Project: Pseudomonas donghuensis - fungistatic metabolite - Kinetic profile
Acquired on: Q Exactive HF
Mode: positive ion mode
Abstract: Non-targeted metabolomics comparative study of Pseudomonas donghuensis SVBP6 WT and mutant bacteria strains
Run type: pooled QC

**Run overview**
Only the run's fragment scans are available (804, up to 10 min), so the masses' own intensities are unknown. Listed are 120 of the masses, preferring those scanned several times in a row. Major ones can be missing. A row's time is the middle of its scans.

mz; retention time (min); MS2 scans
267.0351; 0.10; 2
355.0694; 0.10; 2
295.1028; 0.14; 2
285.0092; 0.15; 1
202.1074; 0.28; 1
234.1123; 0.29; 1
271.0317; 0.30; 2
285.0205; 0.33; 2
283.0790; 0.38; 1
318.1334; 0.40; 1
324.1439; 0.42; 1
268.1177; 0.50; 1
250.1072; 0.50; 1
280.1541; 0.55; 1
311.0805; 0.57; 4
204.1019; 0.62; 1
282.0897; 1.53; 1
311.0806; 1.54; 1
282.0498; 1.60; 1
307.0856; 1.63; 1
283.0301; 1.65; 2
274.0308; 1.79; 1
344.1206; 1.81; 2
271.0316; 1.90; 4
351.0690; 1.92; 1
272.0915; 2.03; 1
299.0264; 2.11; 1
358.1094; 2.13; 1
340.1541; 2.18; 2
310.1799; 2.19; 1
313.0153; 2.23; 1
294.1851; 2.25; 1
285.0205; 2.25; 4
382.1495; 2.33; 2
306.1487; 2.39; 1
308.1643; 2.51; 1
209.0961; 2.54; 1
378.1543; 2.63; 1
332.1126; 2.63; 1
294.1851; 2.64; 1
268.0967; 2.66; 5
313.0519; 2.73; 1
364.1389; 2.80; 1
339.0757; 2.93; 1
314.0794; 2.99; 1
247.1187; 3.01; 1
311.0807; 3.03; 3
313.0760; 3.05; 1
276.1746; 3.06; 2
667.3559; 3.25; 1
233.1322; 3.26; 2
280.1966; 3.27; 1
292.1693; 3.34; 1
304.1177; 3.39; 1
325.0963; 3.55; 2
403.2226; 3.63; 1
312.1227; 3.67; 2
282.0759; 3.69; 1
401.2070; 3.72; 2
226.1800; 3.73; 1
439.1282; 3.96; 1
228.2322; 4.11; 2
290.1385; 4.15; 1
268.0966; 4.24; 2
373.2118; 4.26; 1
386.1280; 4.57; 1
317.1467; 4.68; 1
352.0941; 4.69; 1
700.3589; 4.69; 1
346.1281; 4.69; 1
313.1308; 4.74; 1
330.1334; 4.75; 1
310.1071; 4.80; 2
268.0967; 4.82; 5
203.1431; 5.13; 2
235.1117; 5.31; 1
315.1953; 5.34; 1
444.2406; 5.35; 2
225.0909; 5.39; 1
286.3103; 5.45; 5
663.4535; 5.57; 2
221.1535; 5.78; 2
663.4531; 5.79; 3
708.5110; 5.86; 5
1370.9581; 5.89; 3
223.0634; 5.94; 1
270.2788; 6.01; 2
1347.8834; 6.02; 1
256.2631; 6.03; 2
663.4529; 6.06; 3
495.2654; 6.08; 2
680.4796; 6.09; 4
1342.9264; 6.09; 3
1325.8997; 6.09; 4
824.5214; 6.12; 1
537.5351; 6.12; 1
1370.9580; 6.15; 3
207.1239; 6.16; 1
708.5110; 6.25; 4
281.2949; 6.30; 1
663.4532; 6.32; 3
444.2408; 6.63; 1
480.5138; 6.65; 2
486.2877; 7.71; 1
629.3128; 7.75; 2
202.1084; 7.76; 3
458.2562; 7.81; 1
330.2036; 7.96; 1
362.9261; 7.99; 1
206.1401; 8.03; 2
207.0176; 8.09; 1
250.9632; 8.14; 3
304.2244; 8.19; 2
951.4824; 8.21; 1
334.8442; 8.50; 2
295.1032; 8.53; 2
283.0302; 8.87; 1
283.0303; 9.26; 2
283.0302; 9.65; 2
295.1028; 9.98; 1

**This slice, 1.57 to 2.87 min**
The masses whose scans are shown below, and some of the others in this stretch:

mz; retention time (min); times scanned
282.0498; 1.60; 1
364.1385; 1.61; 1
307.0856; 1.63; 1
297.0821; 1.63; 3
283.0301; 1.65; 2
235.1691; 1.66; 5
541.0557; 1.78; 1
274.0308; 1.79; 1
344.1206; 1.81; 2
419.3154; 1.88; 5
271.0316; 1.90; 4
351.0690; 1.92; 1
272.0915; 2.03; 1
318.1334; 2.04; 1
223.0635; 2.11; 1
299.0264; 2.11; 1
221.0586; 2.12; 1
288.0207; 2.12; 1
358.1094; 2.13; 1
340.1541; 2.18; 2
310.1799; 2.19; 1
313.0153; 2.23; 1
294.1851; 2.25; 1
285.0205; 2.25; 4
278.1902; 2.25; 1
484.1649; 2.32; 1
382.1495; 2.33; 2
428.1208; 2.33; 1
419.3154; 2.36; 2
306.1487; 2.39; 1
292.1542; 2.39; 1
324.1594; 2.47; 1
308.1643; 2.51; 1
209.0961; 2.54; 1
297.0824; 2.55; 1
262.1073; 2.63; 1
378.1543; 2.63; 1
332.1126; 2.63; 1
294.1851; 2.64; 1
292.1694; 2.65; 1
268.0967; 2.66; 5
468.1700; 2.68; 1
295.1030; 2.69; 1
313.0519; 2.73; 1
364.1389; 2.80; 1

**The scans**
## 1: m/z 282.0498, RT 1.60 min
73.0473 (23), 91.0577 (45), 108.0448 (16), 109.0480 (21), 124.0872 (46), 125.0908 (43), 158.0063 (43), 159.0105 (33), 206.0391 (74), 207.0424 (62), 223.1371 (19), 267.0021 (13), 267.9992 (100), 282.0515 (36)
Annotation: Fragments with one fitting formula: 124.0872 C6H10N3+, 108.0448 C6H6NO+.

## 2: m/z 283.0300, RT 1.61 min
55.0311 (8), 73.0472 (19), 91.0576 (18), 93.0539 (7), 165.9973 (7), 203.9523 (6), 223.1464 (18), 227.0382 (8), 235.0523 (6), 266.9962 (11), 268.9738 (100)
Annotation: Likely inorganic or metal-containing ion. Estimated probability 0.80.

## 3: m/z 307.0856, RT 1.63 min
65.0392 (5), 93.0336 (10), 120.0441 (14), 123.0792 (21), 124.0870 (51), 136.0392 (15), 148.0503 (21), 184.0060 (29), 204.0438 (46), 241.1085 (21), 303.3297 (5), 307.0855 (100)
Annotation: [M+H]+ of C13H14N4O3S; a weak lead is Cc1cc(C)nc(NS(=O)(=O)c2ccc(NC=O)cc2)n1 or something close to it. Estimated probability 0.53. Likely class: Benzene and substituted derivatives.
Chance of each structure for C13H14N4O3S [M+H]+:
Cc1cc(C)nc(NS(=O)(=O)c2ccc(NC=O)cc2)n1 42%
none of these 58%

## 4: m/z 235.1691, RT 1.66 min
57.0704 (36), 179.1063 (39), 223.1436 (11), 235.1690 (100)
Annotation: Mass differences fit C4H8 to 179.1063. [M+H]+ of C15H22O2; a weak lead is 3,5-Ditert-butyl-4-hydroxybenzaldehyde, CC(C)(C)c1cc(C=O)cc(C(C)(C)C)c1O or something close to it. Estimated probability 0.52.
Chance of each structure for C15H22O2 [M+H]+:
3,5-Ditert-butyl-4-hydroxybenzaldehyde, CC(C)(C)c1cc(C=O)cc(C(C)(C)C)c1O 48%
3,5-Di-tert-butylsalicylaldehyde, CC(C)(C)c1cc(C=O)c(O)c(C(C)(C)C)c1 15%
none of these 37%

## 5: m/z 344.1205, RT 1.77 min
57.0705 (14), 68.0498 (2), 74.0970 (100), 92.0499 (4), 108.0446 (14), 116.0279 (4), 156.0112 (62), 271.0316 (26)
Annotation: Fragments with one fitting formula: 108.0446 C6H6NO+, 74.0970 C4H12N+.

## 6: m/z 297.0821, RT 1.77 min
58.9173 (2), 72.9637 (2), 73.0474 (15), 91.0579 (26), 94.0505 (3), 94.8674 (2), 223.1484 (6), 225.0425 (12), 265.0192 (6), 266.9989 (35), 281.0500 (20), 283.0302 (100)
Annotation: Probably not a sample metabolite as such: iron adduct ion, FeC10H25O4S+. Estimated probability 0.68.

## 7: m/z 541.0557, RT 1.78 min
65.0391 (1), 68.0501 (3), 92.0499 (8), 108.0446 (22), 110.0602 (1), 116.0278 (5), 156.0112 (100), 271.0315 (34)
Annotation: Fragments with one fitting formula: 108.0446 C6H6NO+, 92.0499 C6H6N+.

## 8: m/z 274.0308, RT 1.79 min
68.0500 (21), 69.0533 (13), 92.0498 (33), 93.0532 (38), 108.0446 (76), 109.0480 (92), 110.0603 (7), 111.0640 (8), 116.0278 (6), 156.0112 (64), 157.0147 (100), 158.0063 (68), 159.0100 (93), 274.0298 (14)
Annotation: Fragments with one fitting formula: 108.0446 C6H6NO+, 92.0498 C6H6N+, 68.0500 C4H6N+.

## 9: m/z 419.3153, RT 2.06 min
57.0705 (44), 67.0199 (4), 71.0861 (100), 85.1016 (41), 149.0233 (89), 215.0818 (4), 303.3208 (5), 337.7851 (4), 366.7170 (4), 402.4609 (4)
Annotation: Ion C26H43O4+, likely [M+H]+ of C26H42O4; structure open. Estimated probability 0.97.

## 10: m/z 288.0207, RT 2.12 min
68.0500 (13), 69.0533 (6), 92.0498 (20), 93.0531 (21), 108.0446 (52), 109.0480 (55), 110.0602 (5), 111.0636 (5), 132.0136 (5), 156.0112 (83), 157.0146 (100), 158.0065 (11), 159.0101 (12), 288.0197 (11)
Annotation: Composition C10H11ClN3O3S+; not identified further. Estimated probability 0.94.

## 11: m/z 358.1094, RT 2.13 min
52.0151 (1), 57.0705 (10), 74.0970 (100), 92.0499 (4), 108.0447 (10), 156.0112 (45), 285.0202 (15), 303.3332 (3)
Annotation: Fragments with one fitting formula: 108.0447 C6H6NO+, 74.0970 C4H12N+.

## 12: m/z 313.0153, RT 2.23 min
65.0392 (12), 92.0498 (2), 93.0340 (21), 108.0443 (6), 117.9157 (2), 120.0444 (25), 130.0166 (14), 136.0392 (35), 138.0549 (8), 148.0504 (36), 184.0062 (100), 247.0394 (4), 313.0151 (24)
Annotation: Ion C11H10ClN4O3S+, likely [M+H]+ of C11H9ClN4O3S; structure open. Estimated probability 1.00.
Chance of each structure for C11H9ClN4O3S [M+H]+:
N-[4-[(6-chloropyridazin-3-yl)sulfamoyl]phenyl]formamide, O=CNc1ccc(S(=O)(=O)Nc2ccc(Cl)nn2)cc1 (in silico) 23%
none of these 77%

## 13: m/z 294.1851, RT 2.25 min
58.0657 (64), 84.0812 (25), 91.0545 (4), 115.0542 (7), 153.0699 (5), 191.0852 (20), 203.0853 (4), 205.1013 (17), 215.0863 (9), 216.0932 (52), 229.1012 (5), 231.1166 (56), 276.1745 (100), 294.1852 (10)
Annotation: Mass differences fit H2O to 276.1745. [M+H]+ of C20H23NO; a weak lead is E-10-Hydroxyamitriptyline, CN(C)CCC=C1c2ccccc2CC(O)c2ccccc21 or something close to it. Estimated probability 0.51.
Chance of each structure for C20H23NO [M+H]+:
E-10-Hydroxyamitriptyline, CN(C)CCC=C1c2ccccc2CC(O)c2ccccc21 42%
CN(C)CCCC1(O)c2ccccc2C=Cc2ccccc21 5%
none of these 53%

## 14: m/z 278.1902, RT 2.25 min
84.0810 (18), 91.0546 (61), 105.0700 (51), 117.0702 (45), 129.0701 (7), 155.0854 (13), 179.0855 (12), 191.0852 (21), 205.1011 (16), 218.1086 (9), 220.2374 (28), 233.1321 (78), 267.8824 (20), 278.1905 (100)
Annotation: [M+H]+, C20H23N, CN(C)CCC=C1c2ccccc2CCc2ccccc21, Amitriptyline [level 2]. Belongs to Dibenzocycloheptenes.

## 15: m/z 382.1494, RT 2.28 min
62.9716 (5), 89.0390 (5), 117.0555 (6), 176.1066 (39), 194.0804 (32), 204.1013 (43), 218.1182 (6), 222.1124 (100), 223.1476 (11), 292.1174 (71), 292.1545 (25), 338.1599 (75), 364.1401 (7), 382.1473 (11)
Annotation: Composition C18H24NO8+; not identified further. Estimated probability 0.90.

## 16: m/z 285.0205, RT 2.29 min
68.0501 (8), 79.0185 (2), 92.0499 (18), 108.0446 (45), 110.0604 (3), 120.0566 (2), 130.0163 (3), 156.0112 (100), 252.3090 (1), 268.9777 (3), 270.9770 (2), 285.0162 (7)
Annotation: [M+H]+ of Sulfachloropyridazine (C10H9ClN4O2S); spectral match. Nc1ccc(S(=O)(=O)Nc2ccc(Cl)nn2)cc1 Regioisomers cannot be ruled out by MS2. Belongs to Benzenoids / Benzene and substituted derivatives.

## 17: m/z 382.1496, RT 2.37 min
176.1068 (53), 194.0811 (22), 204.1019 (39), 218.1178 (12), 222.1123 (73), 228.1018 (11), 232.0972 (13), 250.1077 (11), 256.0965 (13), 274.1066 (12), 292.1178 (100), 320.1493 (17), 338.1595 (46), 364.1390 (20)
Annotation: Ion C18H24NO8+, likely [M+H]+ of C18H23NO8; structure open. Estimated probability 0.85.

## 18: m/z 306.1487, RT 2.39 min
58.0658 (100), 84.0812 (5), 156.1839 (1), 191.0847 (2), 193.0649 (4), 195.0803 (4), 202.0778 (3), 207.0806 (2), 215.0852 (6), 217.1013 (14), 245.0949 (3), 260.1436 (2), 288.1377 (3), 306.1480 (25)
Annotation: Ion formula probably C20H20NO2+. Estimated probability 0.57.

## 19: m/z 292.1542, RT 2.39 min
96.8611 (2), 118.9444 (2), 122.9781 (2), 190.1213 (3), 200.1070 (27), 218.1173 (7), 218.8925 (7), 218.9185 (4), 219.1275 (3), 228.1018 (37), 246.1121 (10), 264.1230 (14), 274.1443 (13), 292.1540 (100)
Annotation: Ion C16H22NO4+, likely [M+H]+ of C16H21NO4; structure open. Estimated probability 0.94.

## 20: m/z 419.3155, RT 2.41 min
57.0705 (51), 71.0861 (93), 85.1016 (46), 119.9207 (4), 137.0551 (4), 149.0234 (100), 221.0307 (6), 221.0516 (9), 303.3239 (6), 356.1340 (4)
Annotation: Ion C26H43O4+, likely [M+H]+ of C26H42O4; structure open. Estimated probability 0.97. Likely class: Benzene and substituted derivatives.

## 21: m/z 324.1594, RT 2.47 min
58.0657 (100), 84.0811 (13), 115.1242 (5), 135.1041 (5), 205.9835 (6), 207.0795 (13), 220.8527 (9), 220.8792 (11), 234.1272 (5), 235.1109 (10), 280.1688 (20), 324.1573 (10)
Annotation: Mass differences fit CO2 to 280.1688. Ion C20H22NO3+, likely [M+H]+ of C20H21NO3; structure open. Estimated probability 0.74.
Chance of each structure for C20H21NO3 [M+H]+:
CN(C)CCC=C1c2ccccc2COc2ccc(C(=O)O)cc21 22%
none of these 78%

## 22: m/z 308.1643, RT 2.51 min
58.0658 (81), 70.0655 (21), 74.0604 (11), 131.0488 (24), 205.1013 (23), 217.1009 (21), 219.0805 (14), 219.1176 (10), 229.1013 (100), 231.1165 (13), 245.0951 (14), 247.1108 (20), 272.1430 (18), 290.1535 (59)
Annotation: Ion C20H22NO2+, likely [M+H]+ of C20H21NO2; structure open. Estimated probability 0.97. Likely class: Dibenzocycloheptenes.

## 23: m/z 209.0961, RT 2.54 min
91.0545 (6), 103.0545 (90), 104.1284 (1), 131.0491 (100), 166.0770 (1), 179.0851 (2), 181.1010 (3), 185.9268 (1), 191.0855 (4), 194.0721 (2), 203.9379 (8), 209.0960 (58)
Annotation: Ion C15H13O+, likely [M+H]+ of C15H12O; structure open. Estimated probability 0.97.
Chance of each structure for C15H12O [M+H]+:
Chalcone, O=C(C=Cc1ccccc1)c1ccccc1 9%
3,3-diphenylprop-1-en-1-one, O=C=CC(c1ccccc1)c1ccccc1 8%
none of these 83%

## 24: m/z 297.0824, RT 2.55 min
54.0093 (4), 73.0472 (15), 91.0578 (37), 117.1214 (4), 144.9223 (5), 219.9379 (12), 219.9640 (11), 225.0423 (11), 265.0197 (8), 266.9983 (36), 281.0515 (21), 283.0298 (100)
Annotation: Probably not a sample metabolite as such: iron adduct ion, FeC10H25O4S+. Estimated probability 0.68.

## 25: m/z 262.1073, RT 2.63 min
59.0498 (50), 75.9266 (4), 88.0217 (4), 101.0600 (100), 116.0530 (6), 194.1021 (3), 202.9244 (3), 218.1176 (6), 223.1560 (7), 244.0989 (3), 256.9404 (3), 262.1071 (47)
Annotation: Composition C14H16NO4+; not identified further. Estimated probability 1.00. Likely class: Indoles and derivatives.

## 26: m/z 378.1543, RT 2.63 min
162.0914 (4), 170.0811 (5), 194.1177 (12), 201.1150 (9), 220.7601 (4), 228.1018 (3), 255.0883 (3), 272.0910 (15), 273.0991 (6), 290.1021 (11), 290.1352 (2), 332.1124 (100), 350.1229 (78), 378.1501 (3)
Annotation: Ion formula probably C19H24NO7+. Estimated probability 0.75.

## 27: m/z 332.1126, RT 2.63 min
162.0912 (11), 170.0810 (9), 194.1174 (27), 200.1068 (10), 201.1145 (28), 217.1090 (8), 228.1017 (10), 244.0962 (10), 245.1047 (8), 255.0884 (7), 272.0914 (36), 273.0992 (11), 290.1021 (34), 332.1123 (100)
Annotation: Ion formula probably C17H18NO6+. Estimated probability 0.78.

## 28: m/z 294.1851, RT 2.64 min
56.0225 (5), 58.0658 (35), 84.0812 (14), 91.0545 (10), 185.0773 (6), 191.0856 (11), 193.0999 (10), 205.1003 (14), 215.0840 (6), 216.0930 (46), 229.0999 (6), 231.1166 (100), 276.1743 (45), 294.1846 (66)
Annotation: Mass differences fit H2O to 276.1743. [M+H]+ of C20H23NO, probably E-10-Hydroxyamitriptyline, CN(C)CCC=C1c2ccccc2CC(O)c2ccccc21. Estimated probability 0.72. Likely class: Dibenzocycloheptenes.
Chance of each structure for C20H23NO [M+H]+:
E-10-Hydroxyamitriptyline, CN(C)CCC=C1c2ccccc2CC(O)c2ccccc21 72%
CN(C)CCCC1(O)C=c2ccccc2=Cc2ccccc21 4%
CN(C)CCCC1(O)c2ccccc2C=Cc2ccccc21 4%
none of these 20%

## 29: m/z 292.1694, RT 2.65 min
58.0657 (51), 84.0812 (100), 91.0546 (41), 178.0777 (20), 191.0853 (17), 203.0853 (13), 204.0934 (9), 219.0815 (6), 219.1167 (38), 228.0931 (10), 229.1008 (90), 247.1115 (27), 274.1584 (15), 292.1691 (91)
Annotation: Ion C20H22NO+, likely [M+H]+ of C20H21NO; structure open. Estimated probability 0.92. Likely class: Dibenzocycloheptenes.
Chance of each structure for C20H21NO [M+H]+:
CN(C)CCC=C1c2ccccc2C2OC2c2ccccc21 24%
CN(C)CCC=C1c2ccccc2CC(=O)c2ccccc21 (in silico) 14%
none of these 62%

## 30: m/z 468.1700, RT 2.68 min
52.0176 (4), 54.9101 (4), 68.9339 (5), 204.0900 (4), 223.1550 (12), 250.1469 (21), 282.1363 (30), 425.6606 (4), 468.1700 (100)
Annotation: No confident match or formula.

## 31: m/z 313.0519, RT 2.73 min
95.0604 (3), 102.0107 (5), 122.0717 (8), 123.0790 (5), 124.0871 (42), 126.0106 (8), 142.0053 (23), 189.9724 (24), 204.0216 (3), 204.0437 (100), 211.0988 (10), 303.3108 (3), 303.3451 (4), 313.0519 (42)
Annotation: Composition C12H14ClN4O2S+; not identified further.

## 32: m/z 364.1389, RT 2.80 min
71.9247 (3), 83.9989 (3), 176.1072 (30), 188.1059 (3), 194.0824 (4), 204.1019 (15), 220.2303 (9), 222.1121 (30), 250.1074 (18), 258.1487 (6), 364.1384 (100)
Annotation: Composition C18H22NO7+; not identified further. Estimated probability 0.95.

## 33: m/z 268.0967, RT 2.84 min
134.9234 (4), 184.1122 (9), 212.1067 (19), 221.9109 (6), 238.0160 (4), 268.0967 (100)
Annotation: Composition C16H14NO3+; not identified further. Estimated probability 1.00.

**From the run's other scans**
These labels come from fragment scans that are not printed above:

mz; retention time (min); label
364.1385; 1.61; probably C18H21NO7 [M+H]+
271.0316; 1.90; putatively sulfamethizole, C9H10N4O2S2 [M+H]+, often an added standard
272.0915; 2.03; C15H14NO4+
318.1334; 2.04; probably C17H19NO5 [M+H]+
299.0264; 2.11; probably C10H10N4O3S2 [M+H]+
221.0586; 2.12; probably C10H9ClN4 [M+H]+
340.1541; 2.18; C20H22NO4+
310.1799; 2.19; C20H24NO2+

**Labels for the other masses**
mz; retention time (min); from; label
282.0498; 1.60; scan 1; unlabelled
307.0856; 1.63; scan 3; tentatively Cc1cc(C)nc(NS(=O)(=O)c2ccc(NC=O)cc2)n1 or an isomer, C13H14N4O3S [M+H]+
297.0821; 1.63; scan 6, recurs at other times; probably an iron adduct ion (perhaps background, or a peak's tail)
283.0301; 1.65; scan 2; probably an inorganic or metal-containing ion
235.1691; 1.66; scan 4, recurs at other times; tentatively 3,5-Ditert-butyl-4-hydroxybenzaldehyde or an isomer, C15H22O2 [M+H]+, usually a lab contaminant (perhaps background, or a peak's tail)
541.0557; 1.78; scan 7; unlabelled
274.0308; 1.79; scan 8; unlabelled
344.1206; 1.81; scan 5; unlabelled
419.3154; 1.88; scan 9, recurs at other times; probably C26H42O4 [M+H]+ (perhaps background, or a peak's tail)
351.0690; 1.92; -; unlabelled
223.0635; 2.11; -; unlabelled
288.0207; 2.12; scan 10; C10H11ClN3O3S+
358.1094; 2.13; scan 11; unlabelled
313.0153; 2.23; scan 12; probably C11H9ClN4O3S [M+H]+
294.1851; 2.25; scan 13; tentatively E-10-Hydroxyamitriptyline or an isomer, C20H23NO [M+H]+
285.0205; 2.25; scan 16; putatively Sulfachloropyridazine, C10H9ClN4O2S [M+H]+, often an added standard
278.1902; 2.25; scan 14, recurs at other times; putatively Amitriptyline, C20H23N [M+H]+ (perhaps background, or a peak's tail)
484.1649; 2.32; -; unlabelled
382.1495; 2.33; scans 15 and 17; probably C18H23NO8 [M+H]+
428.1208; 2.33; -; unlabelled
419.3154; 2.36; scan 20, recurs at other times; probably C26H42O4 [M+H]+ (perhaps background, or a peak's tail)
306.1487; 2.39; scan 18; tentatively C20H20NO2+
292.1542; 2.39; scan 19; probably C16H21NO4 [M+H]+
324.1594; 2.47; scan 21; probably C20H21NO3 [M+H]+
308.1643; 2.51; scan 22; probably C20H21NO2 [M+H]+
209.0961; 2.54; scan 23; probably C15H12O [M+H]+
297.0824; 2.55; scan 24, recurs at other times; probably an iron adduct ion (perhaps background, or a peak's tail)
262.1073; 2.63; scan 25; C14H16NO4+
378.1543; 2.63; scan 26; tentatively C19H24NO7+
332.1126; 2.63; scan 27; tentatively C17H18NO6+
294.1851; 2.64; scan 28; likely E-10-Hydroxyamitriptyline, C20H23NO [M+H]+
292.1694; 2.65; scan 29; probably C20H21NO [M+H]+
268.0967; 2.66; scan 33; C16H14NO3+
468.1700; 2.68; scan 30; unlabelled
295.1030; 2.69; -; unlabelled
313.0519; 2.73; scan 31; probably C12H14ClN4O2S+
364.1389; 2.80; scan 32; C18H22NO7+